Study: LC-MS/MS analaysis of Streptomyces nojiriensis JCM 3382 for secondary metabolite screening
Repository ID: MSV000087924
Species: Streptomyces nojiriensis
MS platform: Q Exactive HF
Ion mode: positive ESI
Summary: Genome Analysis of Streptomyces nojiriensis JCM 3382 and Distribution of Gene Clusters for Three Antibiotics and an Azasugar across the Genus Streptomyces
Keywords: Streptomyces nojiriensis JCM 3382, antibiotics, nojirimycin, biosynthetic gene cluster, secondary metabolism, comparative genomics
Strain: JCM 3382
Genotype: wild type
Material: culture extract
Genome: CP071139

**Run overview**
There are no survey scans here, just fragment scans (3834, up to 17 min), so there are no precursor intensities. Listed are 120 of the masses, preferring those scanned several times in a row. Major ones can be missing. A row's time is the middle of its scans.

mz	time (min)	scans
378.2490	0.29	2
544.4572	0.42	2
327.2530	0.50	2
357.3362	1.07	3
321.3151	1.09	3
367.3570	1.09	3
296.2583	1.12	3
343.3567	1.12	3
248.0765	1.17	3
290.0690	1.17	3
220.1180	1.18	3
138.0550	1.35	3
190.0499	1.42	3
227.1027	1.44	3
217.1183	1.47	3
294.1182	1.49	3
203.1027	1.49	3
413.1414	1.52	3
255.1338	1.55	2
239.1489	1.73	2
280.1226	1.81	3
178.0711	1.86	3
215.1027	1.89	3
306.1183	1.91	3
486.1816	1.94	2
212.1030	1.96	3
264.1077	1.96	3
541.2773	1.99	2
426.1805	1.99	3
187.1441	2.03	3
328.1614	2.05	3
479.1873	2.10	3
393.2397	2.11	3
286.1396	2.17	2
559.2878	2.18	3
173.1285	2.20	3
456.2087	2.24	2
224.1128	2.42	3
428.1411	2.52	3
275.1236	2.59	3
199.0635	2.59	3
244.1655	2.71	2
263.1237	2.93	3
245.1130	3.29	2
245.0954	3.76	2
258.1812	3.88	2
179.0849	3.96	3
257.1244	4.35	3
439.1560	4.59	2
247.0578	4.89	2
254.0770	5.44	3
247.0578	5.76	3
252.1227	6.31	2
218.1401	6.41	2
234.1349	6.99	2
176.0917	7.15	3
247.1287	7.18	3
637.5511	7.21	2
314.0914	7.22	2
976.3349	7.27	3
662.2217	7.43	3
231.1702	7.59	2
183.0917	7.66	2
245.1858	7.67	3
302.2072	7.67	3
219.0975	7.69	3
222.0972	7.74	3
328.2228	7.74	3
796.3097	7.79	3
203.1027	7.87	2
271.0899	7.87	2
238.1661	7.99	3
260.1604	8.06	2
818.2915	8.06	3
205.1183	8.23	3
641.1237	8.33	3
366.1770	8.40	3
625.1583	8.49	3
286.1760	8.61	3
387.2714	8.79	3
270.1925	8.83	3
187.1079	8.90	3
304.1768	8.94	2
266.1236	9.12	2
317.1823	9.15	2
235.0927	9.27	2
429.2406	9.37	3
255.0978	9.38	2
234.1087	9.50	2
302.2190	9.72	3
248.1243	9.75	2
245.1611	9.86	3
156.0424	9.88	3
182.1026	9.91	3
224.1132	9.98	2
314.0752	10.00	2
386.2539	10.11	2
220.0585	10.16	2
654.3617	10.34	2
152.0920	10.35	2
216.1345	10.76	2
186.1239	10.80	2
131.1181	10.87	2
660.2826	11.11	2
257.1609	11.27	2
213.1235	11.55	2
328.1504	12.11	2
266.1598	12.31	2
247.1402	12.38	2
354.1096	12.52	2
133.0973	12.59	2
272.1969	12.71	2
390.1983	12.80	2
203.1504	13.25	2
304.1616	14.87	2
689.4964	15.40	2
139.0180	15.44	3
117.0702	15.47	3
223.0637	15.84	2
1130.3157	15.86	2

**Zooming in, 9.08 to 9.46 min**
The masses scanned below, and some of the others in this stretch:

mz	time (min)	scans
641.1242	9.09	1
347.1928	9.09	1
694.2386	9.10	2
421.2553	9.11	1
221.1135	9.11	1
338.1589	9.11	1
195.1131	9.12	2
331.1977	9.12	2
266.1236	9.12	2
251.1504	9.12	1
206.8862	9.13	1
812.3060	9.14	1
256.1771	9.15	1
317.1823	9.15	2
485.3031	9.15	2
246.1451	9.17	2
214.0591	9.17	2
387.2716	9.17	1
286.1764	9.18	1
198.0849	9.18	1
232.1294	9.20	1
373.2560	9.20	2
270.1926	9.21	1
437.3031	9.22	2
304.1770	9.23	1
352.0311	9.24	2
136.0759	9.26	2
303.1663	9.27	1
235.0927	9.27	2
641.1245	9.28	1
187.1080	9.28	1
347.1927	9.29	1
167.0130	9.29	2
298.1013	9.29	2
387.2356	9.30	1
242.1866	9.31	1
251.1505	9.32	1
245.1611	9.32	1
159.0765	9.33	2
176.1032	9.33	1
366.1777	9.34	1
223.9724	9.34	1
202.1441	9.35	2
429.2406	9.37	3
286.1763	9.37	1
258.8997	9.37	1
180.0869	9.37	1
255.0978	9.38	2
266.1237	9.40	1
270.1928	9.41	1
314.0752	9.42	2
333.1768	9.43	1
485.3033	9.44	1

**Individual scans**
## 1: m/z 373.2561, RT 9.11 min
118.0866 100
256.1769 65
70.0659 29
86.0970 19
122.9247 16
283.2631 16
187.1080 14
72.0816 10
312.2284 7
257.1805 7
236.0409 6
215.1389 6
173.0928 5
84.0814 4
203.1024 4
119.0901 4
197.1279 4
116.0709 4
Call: Fragments with one fitting formula: 173.0928 C7H13N2O3+, 118.0866 C5H12NO2+, 86.0970 C5H12N+. Ranked ion formulas (unconfirmed): C16H33N6O4+ 0.11.

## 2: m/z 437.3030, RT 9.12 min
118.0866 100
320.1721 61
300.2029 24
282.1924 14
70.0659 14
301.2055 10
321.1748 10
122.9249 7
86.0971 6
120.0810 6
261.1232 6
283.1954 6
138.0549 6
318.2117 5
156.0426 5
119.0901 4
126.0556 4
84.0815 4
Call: Fragments with one fitting formula: 138.0549 C7H8NO2+, 120.0810 C8H10N+, 118.0866 C5H12NO2+, 86.0971 C5H12N+.

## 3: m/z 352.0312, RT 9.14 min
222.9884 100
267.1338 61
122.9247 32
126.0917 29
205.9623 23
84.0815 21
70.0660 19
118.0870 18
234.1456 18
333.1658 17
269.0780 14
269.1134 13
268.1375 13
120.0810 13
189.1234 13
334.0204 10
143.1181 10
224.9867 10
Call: Mass differences fit H2O to 334.0204, C5H7NO3 to 222.9884. Fragments with one fitting formula: 143.1181 C7H15N2O+, 126.0917 C7H12NO+, 120.0810 C8H10N+, 118.0870 C5H12NO2+.

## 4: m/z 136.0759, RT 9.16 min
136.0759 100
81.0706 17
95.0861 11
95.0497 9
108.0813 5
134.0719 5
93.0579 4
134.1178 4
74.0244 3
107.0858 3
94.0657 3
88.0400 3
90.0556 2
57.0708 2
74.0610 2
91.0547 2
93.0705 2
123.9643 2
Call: Composition C8H10NO+; not identified further.
Peak assignments:
  81.0706 C6H9+ (loss of C2HNO)
  91.0547 C7H7+ (loss of CH3NO)
  93.0579 C6H7N+•
  93.0705 C7H9+ (loss of HNCO)
  94.0657 C6H8N+ (loss of C2H2O)
  95.0497 C6H7O+ (loss of C2H3N)
  108.0813 C7H10N+ (loss of CO)
  136.0759 precursor

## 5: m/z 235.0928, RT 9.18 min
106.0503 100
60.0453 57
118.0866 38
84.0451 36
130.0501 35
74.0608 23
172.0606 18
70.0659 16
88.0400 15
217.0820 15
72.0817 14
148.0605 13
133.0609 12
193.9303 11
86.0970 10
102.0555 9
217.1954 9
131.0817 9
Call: Likely formula C8H14N2O6 ([M+H]+, ion C8H15N2O6+).
Peak assignments:
  60.0453 C2H6NO+
  70.0659 C4H8N+
  72.0817 C4H10N+
  74.0608 C3H8NO+
  84.0451 C4H6NO+
  86.0970 C5H12N+
  88.0400 C3H6NO2+
  102.0555 C4H8NO2+
  106.0503 C3H8NO3+
  118.0866 C5H12NO2+
  130.0501 C5H8NO3+
  131.0817 C5H11N2O2+
  133.0609 C4H9N2O3+
  148.0605 C5H10NO4+ (loss of C3H5NO2)
  172.0606 C7H10NO4+ (loss of CH5NO2)
  217.0820 C8H13N2O5+ (loss of H2O)
Possible structures for C8H14N2O6 [M+H]+ (probability):
  NC(CCC(=O)NC(CO)C(=O)O)C(=O)O, p=0.35
  something else, p=0.65

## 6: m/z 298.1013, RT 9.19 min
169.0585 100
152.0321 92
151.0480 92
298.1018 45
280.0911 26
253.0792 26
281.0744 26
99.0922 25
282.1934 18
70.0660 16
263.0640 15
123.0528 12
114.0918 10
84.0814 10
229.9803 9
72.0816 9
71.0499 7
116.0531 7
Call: Likely gamma-Glutamylglutamine, NC(=O)CCC(NC(=O)CCC(N)C(=O)O)C(=O)O (C10H17N3O6, [M+Na]+). Class: Carboxylic acids and derivatives.
Peak assignments:
  70.0660 C4H8N+
  71.0499 C4H7O+
  72.0816 C4H10N+
  84.0814 C5H10N+
  99.0922 C5H11N2+
  114.0918 C6H12NO+
  123.0528 C4H8N2NaO+
  151.0480 C5H8N2NaO2+
  152.0321 C5H7NNaO3+
  169.0585 C5H10N2NaO3+
  280.0911 C10H15N3NaO5+ (loss of H2O)
  281.0744 C10H14N2NaO6+ (loss of NH3)
  298.1018 precursor
Possible structures for C10H17N3O6 [M+Na]+ (probability):
  gamma-Glutamylglutamine, NC(=O)CCC(NC(=O)CCC(N)C(=O)O)C(=O)O, p=0.81
  something else, p=0.19

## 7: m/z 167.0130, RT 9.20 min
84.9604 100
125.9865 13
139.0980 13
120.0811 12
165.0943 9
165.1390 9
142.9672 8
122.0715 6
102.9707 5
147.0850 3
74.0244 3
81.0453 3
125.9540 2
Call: Likely inorganic or metal-containing ion. A better scan would help confirm this.

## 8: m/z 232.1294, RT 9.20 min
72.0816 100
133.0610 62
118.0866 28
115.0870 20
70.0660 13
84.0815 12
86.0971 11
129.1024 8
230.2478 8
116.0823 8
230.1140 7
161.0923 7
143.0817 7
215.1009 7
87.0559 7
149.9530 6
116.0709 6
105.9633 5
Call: Likely formula C9H17N3O4 ([M+H]+, ion C9H18N3O4+). Class: Carboxylic acids and derivatives.
Peak assignments:
  70.0660 C4H8N+
  72.0816 C4H10N+
  84.0815 C5H10N+
  86.0971 C5H12N+
  87.0559 C3H7N2O+
  115.0870 C5H11N2O+
  116.0709 C5H10NO2+
  116.0823 C4H10N3O+
  118.0866 C5H12NO2+
  129.1024 C6H13N2O+
  133.0610 C4H9N2O3+ (loss of C5H9NO)
  143.0817 C6H11N2O2+ (loss of C3H7NO2)
  161.0923 C6H13N2O3+ (loss of C3H5NO)

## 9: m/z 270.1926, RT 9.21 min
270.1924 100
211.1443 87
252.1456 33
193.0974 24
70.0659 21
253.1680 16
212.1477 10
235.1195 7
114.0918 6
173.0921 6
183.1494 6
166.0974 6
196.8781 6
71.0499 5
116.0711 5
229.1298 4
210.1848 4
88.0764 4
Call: Likely formula C12H23N5O2 ([M+H]+, ion C12H24N5O2+). Class: Carboxylic acids and derivatives. A better scan would help confirm this.
Peak assignments:
  70.0659 C4H8N+
  71.0499 C4H7O+
  88.0764 C4H10NO+
  114.0918 C6H12NO+
  116.0711 C5H10NO2+
  166.0974 C8H12N3O+
  183.1494 C10H19N2O+ (loss of C2H5N3O)
  211.1443 C11H19N2O2+ (loss of CH5N3)
  270.1924 precursor
Possible structures for C12H23N5O2 [M+H]+ (probability):
  cyclo(L-Leu-Arg), CC(C)CC1NC(=O)C(CCCNC(=N)N)NC1=O, p=0.29
  CCC(C)C1NC(=O)C(CCCNC(=N)N)NC1=O (in silico), p=0.06
  something else, p=0.65

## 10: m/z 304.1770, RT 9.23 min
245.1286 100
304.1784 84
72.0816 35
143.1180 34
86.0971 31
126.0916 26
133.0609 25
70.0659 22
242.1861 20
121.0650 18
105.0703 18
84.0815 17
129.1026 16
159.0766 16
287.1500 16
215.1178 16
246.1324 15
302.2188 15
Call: Fragments with one fitting formula: 143.1180 C7H15N2O+, 129.1026 C6H13N2O+, 126.0916 C7H12NO+, 105.0703 C8H9+, 86.0971 C5H12N+, 84.0815 C5H10N+.

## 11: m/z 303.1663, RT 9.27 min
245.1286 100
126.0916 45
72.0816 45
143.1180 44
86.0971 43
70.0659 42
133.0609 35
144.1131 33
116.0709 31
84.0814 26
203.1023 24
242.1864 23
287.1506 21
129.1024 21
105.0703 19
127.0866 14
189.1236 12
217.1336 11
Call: Best ion formula, uncertain: C12H23N4O5+. The call may need more than this one scan.
Peak assignments:
  70.0659 C4H8N+
  72.0816 C4H10N+
  84.0814 C5H10N+
  86.0971 C5H12N+
  105.0703 C8H9+
  116.0709 C5H10NO2+
  126.0916 C7H12NO+
  127.0866 C6H11N2O+
  129.1024 C6H13N2O+
  133.0609 C4H9N2O3+
  143.1180 C7H15N2O+
  144.1131 C6H14N3O+
  189.1236 C8H17N2O3+
  203.1023 C8H15N2O4+

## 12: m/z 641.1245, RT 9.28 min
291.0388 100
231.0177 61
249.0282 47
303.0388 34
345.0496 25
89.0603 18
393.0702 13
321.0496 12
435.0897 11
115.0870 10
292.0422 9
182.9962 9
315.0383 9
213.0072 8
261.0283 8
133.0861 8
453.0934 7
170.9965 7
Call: Fragments with one fitting formula: 133.0861 C6H13O3+, 115.0870 C5H11N2O+, 89.0603 C4H9O2+.

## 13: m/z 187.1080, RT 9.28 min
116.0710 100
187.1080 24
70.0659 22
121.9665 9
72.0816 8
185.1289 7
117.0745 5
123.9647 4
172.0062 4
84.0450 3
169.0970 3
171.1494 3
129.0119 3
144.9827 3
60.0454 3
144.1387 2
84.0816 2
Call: Likely formula C8H14N2O3 ([M+H]+, ion C8H15N2O3+). Class: Carboxylic acids and derivatives.
Peak assignments:
  70.0659 C4H8N+
  72.0816 C4H10N+
  116.0710 C5H10NO2+ (loss of C3H5NO)
  187.1080 precursor
Possible structures for C8H14N2O3 [M+H]+ (probability):
  Alanyl-proline, CC(N)C(=O)N1CCCC1C(=O)O, p=0.35
  1-[2-(methylamino)acetyl]pyrrolidine-2-carboxylic acid, CNCC(=O)N1CCCC1C(=O)O, p=0.23
  something else, p=0.42

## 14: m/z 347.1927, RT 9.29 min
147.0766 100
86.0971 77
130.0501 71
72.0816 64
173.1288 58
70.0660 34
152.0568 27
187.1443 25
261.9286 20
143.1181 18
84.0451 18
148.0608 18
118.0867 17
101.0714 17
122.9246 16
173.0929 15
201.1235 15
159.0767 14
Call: Likely formula C14H26N4O6 ([M+H]+, ion C14H27N4O6+). Class: Polypeptides.
Peak assignments:
  70.0660 C4H8N+
  72.0816 C4H10N+
  84.0451 C4H6NO+
  86.0971 C5H12N+
  101.0714 C4H9N2O+
  118.0867 C5H12NO2+
  130.0501 C5H8NO3+
  143.1181 C7H15N2O+
  147.0766 C5H11N2O3+
  148.0608 C5H10NO4+
  159.0767 C6H11N2O3+
  173.0929 C7H13N2O3+
  173.1288 C8H17N2O2+
  187.1443 C9H19N2O2+
  201.1235 C9H17N2O3+
Possible structures for C14H26N4O6 [M+H]+ (probability):
  Leu-Ser-Gln, CC(C)CC(N)C(=O)NC(CO)C(=O)NC(CCC(N)=O)C(=O)O, p=0.08
  Ser-Leu-Gln, CC(C)CC(NC(=O)C(N)CO)C(=O)NC(CCC(N)=O)C(=O)O, p=0.06
  something else, p=0.86

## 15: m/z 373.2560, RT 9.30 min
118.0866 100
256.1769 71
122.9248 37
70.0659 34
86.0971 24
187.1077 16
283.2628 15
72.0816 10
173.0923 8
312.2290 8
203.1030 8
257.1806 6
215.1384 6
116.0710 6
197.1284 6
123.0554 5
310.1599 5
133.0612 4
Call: Fragments with one fitting formula: 173.0923 C7H13N2O3+, 118.0866 C5H12NO2+, 116.0710 C5H10NO2+, 86.0971 C5H12N+.

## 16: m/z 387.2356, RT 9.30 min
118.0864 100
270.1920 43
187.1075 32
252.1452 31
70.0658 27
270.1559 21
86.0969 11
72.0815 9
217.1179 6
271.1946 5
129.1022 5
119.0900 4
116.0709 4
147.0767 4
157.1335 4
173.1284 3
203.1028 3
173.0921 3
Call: Fragments with one fitting formula: 118.0864 C5H12NO2+, 86.0969 C5H12N+, 72.0815 C4H10N+.

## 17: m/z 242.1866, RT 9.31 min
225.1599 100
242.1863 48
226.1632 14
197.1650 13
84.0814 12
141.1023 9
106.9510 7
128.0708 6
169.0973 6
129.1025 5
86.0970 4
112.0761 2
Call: Composition C12H24N3O2+; not identified further.
Peak assignments:
  84.0814 C5H10N+
  86.0970 C5H12N+
  128.0708 C6H10NO2+
  129.1025 C6H13N2O+
  141.1023 C7H13N2O+
  169.0973 C8H13N2O2+ (loss of C4H11N)
  197.1650 C11H21N2O+ (loss of CH3NO)
  225.1599 C12H21N2O2+ (loss of NH3)
  242.1863 precursor

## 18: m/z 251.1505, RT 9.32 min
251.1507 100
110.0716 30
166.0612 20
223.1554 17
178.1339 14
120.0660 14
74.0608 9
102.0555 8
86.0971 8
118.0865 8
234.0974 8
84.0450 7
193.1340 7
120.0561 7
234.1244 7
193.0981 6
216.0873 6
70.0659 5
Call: Best ion formula, uncertain: C12H19N4O2+. Class: Carboxylic acids and derivatives.
Peak assignments:
  70.0659 C4H8N+
  74.0608 C3H8NO+
  84.0450 C4H6NO+
  86.0971 C5H12N+
  102.0555 C4H8NO2+
  110.0716 C5H8N3+
  118.0865 C5H12NO2+
  120.0561 C6H6N3+
  166.0612 C7H8N3O2+ (loss of C5H11N)
  178.1339 C10H16N3+ (loss of C2H3NO2)
  193.0981 C10H13N2O2+ (loss of C2H6N2)
  193.1340 C11H17N2O+ (loss of CH2N2O)
  223.1554 C11H19N4O+ (loss of CO)
  234.1244 C12H16N3O2+ (loss of NH3)
  251.1507 precursor

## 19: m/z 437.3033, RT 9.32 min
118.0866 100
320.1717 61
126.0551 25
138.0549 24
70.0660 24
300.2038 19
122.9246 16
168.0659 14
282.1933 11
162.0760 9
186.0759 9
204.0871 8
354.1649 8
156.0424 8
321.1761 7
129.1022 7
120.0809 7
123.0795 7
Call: Fragments with one fitting formula: 168.0659 C8H10NO3+, 138.0549 C7H8NO2+, 129.1022 C6H13N2O+, 126.0551 C6H8NO2+, 120.0809 C8H10N+, 118.0866 C5H12NO2+.

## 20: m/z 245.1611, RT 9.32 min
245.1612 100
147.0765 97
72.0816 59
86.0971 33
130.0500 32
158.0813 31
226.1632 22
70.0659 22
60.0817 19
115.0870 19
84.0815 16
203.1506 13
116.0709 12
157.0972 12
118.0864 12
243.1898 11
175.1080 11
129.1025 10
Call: Best ion formula, uncertain: C10H21N4O3+. A better scan would help confirm this.
Peak assignments:
  60.0817 C3H10N+
  70.0659 C4H8N+
  72.0816 C4H10N+
  84.0815 C5H10N+
  86.0971 C5H12N+
  115.0870 C5H11N2O+
  116.0709 C5H10NO2+
  118.0864 C5H12NO2+
  129.1025 C6H13N2O+
  130.0500 C5H8NO3+
  147.0765 C5H11N2O3+ (loss of C5H10N2)
  157.0972 C7H13N2O2+ (loss of C3H8N2O)
  158.0813 C7H12NO3+ (loss of C3H9N3)
  175.1080 C7H15N2O3+ (loss of C3H6N2)
  203.1506 C8H19N4O2+ (loss of C2H2O)
  245.1612 precursor

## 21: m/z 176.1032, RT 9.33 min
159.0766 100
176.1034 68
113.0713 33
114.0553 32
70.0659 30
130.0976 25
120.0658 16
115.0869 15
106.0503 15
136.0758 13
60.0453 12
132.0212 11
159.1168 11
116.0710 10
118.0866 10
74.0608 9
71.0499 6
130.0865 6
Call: [M+H]+ of C6H13N3O3. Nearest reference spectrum Citrulline, NC(=O)NCCCC(N)C(=O)O; the fit is partial, so an isomer is as likely.
Peak assignments:
  70.0659 C4H8N+
  113.0713 C5H9N2O+ (loss of CH5NO2)
  114.0553 C5H8NO2+ (loss of CH6N2O)
  115.0869 C5H11N2O+ (loss of CH3NO2)
  116.0710 C5H10NO2+ (loss of CH4N2O)
  118.0866 C5H12NO2+ (loss of CH2N2O)
  130.0976 C5H12N3O+ (loss of CH2O2)
  159.0766 C6H11N2O3+ (loss of NH3)
  176.1034 precursor

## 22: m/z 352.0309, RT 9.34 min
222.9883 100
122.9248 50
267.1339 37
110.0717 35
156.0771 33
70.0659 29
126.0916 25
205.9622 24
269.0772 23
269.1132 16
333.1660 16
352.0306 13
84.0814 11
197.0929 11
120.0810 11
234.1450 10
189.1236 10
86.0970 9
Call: Mass differences fit C5H7NO3 to 222.9883. Fragments with one fitting formula: 126.0916 C7H12NO+, 120.0810 C8H10N+, 110.0717 C5H8N3+, 86.0970 C5H12N+, 84.0814 C5H10N+.

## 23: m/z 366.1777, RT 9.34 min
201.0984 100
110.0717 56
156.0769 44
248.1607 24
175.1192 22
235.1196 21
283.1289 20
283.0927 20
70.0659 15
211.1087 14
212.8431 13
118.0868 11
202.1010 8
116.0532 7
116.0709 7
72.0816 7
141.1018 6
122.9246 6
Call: Fragments with one fitting formula: 156.0769 C6H10N3O2+, 118.0868 C5H12NO2+, 116.0709 C5H10NO2+, 110.0717 C5H8N3+. Ranked ion formulas (unconfirmed): C16H24N5O5+ 0.27.

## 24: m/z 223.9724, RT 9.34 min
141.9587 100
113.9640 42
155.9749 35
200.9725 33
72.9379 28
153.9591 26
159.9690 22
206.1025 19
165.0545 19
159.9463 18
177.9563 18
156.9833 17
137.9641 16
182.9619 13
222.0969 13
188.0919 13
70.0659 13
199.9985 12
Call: Reads as iron adduct ion (FeC4H7N3O3Na+).

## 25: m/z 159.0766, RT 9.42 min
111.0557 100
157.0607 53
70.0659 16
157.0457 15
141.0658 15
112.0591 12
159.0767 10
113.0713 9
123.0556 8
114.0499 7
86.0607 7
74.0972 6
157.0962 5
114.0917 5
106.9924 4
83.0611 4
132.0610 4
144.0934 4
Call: Likely formula C6H10N2O3 ([M+H]+, ion C6H11N2O3+).
Peak assignments:
  70.0659 C4H8N+ (loss of C2H3NO3)
  86.0607 C4H8NO+ (loss of C2H3NO2)
  111.0557 C5H7N2O+ (loss of CH4O2)
  113.0713 C5H9N2O+ (loss of CH2O2)
  123.0556 C6H7N2O+ (loss of 2 H2O)
  141.0658 C6H9N2O2+ (loss of H2O)
  159.0767 precursor
Possible structures for C6H10N2O3 [M+H]+ (probability):
  1-(1H-imidazol-4-yl)propane-1,2,3-triol, OCC(O)C(O)c1c[nH]cn1, p=0.46
  something else, p=0.54

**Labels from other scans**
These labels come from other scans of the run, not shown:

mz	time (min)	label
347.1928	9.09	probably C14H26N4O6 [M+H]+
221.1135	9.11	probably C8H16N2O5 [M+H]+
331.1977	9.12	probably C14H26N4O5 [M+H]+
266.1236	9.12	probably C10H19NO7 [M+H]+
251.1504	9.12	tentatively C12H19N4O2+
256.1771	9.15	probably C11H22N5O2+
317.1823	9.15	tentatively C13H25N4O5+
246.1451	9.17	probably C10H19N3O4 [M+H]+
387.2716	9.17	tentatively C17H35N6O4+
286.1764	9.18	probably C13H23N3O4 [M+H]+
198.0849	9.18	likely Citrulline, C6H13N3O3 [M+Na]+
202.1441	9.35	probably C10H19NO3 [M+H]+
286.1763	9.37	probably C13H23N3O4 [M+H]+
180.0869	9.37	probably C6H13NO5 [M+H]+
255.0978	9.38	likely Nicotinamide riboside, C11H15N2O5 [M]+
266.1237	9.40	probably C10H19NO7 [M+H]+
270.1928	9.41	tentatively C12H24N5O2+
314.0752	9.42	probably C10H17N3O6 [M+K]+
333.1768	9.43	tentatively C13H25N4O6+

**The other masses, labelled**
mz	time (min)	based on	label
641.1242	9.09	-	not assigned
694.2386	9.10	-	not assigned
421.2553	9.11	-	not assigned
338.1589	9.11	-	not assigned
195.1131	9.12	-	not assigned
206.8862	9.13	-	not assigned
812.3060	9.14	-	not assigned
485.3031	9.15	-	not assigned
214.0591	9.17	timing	probably [M+K]+ of the molecule that gives 198.0849 (likely Citrulline)
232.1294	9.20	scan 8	probably C9H17N3O4 [M+H]+
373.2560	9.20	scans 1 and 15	not assigned
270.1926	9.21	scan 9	probably C12H23N5O2 [M+H]+
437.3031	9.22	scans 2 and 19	not assigned
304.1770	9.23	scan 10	not assigned
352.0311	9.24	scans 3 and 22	not assigned
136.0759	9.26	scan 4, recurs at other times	C8H10NO+ (perhaps background, or a peak's tail)
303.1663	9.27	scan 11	tentatively C12H23N4O5+
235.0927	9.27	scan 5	probably C8H14N2O6 [M+H]+
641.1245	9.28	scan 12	not assigned
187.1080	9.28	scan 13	probably C8H14N2O3 [M+H]+
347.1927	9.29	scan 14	probably C14H26N4O6 [M+H]+
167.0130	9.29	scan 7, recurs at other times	probably an inorganic or metal-containing ion (perhaps background, or a peak's tail)
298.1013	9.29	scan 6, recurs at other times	likely gamma-Glutamylglutamine, C10H17N3O6 [M+Na]+ (perhaps background, or a peak's tail)
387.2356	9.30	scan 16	not assigned
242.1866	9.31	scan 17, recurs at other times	C12H24N3O2+ (perhaps background, or a peak's tail)
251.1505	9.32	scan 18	tentatively C12H19N4O2+
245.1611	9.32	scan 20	tentatively C10H21N4O3+
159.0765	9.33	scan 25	probably C6H10N2O3 [M+H]+
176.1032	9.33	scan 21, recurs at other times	tentatively Citrulline or an isomer, C6H13N3O3 [M+H]+ (perhaps background, or a peak's tail)
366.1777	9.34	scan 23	not assigned
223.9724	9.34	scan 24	probably an iron adduct ion
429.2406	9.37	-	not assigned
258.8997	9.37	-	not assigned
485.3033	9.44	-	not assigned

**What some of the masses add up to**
- At 9.18 min, 2 masses probably come from one molecule, likely Citrulline (C6H13N3O3): 198.0849 [M+Na]+ and 214.0591 [M+K]+.